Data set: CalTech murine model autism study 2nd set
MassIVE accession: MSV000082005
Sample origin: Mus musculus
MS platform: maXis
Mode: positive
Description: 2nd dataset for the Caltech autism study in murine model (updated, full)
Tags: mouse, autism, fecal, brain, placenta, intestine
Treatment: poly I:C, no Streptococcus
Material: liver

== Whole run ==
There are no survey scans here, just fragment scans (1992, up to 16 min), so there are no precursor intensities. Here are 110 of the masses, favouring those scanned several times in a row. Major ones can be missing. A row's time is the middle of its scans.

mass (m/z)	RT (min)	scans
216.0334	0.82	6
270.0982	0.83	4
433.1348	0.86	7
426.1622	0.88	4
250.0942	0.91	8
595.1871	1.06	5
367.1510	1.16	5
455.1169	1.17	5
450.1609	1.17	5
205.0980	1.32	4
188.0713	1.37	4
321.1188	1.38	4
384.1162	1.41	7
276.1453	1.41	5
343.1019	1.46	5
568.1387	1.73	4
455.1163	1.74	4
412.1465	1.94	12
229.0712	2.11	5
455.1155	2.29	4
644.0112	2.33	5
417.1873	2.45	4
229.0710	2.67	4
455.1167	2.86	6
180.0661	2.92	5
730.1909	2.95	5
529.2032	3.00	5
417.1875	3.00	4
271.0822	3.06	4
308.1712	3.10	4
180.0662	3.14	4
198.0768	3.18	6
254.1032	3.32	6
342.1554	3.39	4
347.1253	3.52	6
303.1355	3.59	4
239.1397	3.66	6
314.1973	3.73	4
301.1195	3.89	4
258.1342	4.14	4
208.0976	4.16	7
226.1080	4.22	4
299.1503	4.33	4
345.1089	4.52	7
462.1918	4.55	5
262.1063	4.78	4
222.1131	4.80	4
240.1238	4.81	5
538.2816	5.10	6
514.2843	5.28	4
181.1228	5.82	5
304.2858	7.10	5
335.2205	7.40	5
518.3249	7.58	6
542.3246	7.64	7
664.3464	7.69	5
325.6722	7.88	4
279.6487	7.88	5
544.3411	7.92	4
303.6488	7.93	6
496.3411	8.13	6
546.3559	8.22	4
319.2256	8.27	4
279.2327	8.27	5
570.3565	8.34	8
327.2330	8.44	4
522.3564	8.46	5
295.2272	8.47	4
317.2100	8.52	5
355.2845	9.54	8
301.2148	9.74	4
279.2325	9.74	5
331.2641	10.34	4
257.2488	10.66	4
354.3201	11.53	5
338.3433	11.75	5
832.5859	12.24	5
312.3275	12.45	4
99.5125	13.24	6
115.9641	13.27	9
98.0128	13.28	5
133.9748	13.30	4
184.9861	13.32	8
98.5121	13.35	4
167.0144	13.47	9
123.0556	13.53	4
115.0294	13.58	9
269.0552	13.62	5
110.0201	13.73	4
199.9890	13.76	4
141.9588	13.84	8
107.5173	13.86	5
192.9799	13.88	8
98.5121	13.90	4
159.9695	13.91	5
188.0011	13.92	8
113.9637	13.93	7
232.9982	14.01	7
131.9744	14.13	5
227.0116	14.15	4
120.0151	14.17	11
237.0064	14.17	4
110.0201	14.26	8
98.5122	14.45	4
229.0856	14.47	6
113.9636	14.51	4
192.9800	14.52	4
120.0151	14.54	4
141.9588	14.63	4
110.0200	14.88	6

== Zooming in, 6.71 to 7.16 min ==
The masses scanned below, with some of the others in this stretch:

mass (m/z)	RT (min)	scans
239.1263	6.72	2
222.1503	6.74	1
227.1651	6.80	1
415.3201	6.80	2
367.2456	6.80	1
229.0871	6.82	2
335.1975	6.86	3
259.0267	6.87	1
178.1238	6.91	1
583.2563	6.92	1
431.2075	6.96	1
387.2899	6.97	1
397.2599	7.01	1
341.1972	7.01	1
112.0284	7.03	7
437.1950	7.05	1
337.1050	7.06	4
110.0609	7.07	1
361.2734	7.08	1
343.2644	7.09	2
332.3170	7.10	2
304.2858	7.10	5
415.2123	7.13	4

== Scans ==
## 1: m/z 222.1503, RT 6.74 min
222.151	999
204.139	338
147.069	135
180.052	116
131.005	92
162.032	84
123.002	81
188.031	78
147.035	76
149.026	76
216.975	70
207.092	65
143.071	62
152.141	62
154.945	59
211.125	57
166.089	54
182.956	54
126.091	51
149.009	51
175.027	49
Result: Neutral losses: H2O to 204.139, C4H8 to 166.089. No confident formula. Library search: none.

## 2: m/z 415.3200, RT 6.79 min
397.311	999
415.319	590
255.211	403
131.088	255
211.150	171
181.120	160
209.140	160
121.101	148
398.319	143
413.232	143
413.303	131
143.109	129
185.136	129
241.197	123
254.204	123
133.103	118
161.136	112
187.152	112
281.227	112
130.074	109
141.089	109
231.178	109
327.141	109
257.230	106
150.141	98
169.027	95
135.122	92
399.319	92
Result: Neutral losses: H2O to 397.311. Fragment formulas: 397.311 C27H41O2+, 255.211 C19H27+, 211.150 C16H19+. Tentative composition C27H43O3+. Estimated probability 0.61. Class: Steroids and steroid derivatives.

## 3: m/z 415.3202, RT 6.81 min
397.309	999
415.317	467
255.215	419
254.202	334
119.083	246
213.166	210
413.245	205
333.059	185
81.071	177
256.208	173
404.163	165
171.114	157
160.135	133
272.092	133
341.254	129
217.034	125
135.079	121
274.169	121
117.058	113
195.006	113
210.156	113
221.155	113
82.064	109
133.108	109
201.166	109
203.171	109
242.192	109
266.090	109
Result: Neutral losses: H2O to 397.309. Assigned ions: 397.309 C27H41O2+, 221.155 C14H21O2+, 81.071 C6H9+. Tentative composition C27H43O3+. Much of the strong signal is not assigned to this ion.

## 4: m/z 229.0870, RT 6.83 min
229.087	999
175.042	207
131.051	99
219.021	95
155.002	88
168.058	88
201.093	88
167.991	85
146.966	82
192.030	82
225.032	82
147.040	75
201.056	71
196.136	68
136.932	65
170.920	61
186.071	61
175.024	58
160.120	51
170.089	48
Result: Neutral losses: C2H4 to 201.056. Tentative composition C14H13O3+. The call may need more than this one scan.

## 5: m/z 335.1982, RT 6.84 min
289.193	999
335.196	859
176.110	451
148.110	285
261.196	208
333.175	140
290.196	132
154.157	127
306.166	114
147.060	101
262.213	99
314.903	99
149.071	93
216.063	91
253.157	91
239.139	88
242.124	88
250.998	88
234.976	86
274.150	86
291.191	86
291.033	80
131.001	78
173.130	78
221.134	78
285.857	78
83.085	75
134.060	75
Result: Neutral losses: CH2O2 to 289.193, C2H2O3 to 261.196. Assigned product ions: 289.193 C17H25N2O2+, 261.196 C16H25N2O+, 149.071 C8H9N2O+. Likely formula C18H26N2O4 ([M+H]+, ion C18H27N2O4+). Estimated probability 0.71.

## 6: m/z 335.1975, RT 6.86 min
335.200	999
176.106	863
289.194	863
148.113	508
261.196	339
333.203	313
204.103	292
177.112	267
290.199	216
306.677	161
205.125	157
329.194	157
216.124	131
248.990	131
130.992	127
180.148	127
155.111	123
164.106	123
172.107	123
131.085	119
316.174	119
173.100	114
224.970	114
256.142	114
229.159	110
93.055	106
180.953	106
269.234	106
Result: Neutral losses: C2H2O3 to 261.196. Candidate ion formulas, none certain: C18H27N2O4+, score 0.78. The first would be C18H26N2O4 as [M+H]+. Under C18H27N2O4+: fragments: 261.196 C16H25N2O+, 204.103 C12H14NO2+, 148.113 C10H14N+. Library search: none.

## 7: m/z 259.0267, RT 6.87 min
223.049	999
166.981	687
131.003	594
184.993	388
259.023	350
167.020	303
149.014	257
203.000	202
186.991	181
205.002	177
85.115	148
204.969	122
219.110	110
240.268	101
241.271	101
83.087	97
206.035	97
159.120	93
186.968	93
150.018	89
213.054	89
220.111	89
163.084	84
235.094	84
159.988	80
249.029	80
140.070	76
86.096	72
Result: Probably not a sample metabolite as such: iron adduct ion, FeC9H15O5+. This scan alone may not settle the call. Estimated probability 0.77.

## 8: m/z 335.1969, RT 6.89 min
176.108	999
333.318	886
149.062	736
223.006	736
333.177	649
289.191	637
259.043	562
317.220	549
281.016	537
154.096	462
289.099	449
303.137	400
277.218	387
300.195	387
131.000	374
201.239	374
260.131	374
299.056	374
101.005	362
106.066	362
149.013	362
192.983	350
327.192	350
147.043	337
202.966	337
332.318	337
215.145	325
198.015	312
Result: Neutral losses: CH2O2 to 289.191. Assigned ions: 289.191 C17H25N2O2+, 176.108 C11H14NO+, 106.066 C7H8N+. Tentative composition C18H27N2O4+. Much of the strong signal is not assigned to this ion.

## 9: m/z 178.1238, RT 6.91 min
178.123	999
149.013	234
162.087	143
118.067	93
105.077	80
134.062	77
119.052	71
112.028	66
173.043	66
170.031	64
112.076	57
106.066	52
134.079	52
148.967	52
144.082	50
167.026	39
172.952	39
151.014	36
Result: Tentative composition C11H16NO+. The call may need more than this one scan.

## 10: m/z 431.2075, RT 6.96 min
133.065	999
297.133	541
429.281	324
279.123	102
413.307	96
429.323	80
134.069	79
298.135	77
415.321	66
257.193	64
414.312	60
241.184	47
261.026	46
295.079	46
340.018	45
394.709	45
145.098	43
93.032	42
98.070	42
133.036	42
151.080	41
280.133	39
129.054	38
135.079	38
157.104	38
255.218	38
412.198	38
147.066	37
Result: Tentative composition C24H31O7+. This scan alone may not settle the call. Estimated probability 0.86.

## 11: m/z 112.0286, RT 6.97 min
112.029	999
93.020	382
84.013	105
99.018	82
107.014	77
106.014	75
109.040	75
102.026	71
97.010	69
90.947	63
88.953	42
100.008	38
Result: No confident formula. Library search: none.

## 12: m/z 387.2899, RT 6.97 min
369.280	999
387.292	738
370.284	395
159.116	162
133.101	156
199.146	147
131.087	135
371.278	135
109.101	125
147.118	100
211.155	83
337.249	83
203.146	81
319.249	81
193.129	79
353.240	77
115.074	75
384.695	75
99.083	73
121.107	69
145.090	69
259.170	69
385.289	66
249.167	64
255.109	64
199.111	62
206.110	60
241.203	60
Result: Peaks explained: 369.280 C25H37O2+, 133.101 C10H13+, 109.101 C8H13+. The ion is C25H39O3+. Estimated probability 0.98.

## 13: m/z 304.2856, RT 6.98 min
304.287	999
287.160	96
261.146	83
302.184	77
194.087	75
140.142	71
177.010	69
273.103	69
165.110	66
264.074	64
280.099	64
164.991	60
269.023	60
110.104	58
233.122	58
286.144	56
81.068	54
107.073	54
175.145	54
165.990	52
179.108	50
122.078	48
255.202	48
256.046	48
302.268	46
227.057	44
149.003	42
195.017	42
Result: Tentative composition C17H38NO3+. This scan alone may not settle the call.

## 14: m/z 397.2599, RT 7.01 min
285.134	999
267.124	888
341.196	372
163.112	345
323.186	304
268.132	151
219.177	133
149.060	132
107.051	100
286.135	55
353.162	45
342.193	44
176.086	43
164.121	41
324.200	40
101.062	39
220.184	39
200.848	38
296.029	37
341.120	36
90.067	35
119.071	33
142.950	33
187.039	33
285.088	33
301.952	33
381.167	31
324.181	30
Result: Neutral losses: C4H8 to 341.196. Fragments: 341.196 C18H29O6+, 323.186 C18H27O5+, 285.134 C14H21O6+, 267.124 C14H19O5+, 163.112 C11H15O+, 149.060 C9H9O2+. [M+H]+ of C22H36O6; a weak lead is CC(C)(C)c1cc(CCC(=O)OCC(CO)(CO)CO)cc(C(C)(C)C)c1O or something close to it. Estimated probability 0.53. Class: Fatty Acyls.
Ranked candidates for C22H36O6 [M+H]+: CC(C)(C)c1cc(CCC(=O)OCC(CO)(CO)CO)cc(C(C)(C)C)c1O: 0.44 | other: 0.56

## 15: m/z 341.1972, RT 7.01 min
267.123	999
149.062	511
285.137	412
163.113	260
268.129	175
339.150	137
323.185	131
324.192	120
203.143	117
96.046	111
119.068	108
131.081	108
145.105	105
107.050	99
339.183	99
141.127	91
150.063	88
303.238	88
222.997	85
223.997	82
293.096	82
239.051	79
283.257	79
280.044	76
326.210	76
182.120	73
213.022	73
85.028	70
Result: The ion is C18H29O6+. This scan alone may not settle the call.

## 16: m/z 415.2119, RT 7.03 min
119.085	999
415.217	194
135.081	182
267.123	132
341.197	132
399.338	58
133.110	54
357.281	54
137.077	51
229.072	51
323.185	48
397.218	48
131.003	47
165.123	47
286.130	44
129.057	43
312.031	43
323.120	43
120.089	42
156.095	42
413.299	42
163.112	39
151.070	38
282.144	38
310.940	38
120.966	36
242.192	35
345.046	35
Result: Peaks explained: 135.081 C9H11O+, 119.085 C9H11+. Likely formula C24H30O6 ([M+H]+, ion C24H31O6+). Estimated probability 0.81.

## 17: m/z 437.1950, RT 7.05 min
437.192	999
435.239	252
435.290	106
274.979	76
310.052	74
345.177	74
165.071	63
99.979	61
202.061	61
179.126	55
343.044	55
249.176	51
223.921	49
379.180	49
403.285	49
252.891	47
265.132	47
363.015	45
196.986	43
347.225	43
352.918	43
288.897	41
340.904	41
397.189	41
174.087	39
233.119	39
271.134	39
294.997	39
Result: Elutes with scan 16, and together they fit one molecule, C24H30O6, as [M+H]+ there and [M+Na]+ here. So this ion is probably C24H30NaO6+.

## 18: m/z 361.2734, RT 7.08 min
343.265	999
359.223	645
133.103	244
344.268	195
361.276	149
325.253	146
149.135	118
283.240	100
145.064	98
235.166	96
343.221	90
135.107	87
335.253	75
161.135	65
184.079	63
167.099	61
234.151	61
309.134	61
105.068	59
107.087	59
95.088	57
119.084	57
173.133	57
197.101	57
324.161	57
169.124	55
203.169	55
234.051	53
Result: Neutral losses: 2 H2O to 325.253. Assigned product ions: 343.265 C23H35O2+, 325.253 C23H33O+. Tentative composition C23H37O3+.

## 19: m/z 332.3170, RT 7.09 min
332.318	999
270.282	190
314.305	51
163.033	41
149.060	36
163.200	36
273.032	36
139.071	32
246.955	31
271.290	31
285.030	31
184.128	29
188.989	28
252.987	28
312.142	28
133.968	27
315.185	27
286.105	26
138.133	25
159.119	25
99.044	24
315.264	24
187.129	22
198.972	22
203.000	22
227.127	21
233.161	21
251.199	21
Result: Assigned ions: 314.305 C19H40NO2+, 99.044 C5H7O2+. Tentative composition C19H42NO3+.

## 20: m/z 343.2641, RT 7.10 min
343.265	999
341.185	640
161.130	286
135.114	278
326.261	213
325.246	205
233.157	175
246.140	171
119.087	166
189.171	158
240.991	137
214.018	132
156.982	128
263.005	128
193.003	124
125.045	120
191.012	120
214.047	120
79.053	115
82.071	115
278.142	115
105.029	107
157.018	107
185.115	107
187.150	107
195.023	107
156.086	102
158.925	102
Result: The ion is C23H35O2+. This scan alone may not settle the call. Much of the strong signal is not assigned to this ion.

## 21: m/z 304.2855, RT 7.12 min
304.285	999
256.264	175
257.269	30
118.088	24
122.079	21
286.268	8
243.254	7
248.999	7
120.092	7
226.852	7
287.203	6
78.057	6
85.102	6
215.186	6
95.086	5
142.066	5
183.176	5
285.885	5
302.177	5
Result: The ion is C17H38NO3+. This scan alone may not settle the call. Estimated probability 0.90.

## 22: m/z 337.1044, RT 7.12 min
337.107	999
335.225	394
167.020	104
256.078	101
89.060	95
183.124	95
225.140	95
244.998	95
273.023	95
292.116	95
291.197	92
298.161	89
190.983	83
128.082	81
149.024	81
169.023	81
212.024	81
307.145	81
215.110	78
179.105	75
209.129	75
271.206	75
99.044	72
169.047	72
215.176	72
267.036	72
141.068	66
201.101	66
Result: Tentative composition C18H18NaO5+. The call may need more than this one scan.

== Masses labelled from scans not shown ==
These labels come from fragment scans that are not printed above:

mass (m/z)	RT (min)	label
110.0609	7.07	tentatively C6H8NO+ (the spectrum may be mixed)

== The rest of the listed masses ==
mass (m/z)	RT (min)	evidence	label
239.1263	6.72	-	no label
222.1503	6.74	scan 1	no label
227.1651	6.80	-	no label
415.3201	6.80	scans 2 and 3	tentatively C27H43O3+
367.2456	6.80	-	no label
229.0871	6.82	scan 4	tentatively C14H13O3+
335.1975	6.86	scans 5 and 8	probably C18H26N2O4 [M+H]+
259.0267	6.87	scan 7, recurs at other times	probably an iron adduct ion (perhaps background, or a peak's tail)
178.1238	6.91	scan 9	tentatively C11H16NO+
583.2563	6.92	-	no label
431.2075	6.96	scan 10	tentatively C24H31O7+
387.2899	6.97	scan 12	C25H39O3+
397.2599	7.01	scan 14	tentatively CC(C)(C)c1cc(CCC(=O)OCC(CO)(CO)CO)cc(C(C)(C)C)c1O or an isomer, C22H36O6 [M+H]+, usually a lab contaminant
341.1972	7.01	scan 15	probably C18H29O6+
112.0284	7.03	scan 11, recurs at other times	no label (perhaps background, or a peak's tail)
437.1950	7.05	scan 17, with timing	probably [M+Na]+ of the molecule that gives 415.2123 (C24H30O6)
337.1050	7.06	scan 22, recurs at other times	tentatively C18H18NaO5+ (perhaps background, or a peak's tail)
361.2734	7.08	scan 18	tentatively C23H37O3+
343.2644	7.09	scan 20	probably C23H35O2+ (the spectrum may be mixed)
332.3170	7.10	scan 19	tentatively C19H42NO3+
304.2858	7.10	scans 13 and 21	tentatively C17H38NO3+
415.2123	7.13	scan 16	probably C24H30O6 [M+H]+

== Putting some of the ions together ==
- At 7.13 min, 2 masses probably come from one molecule, C24H30O6: 415.2123 [M+H]+ and 437.1950 [M+Na]+.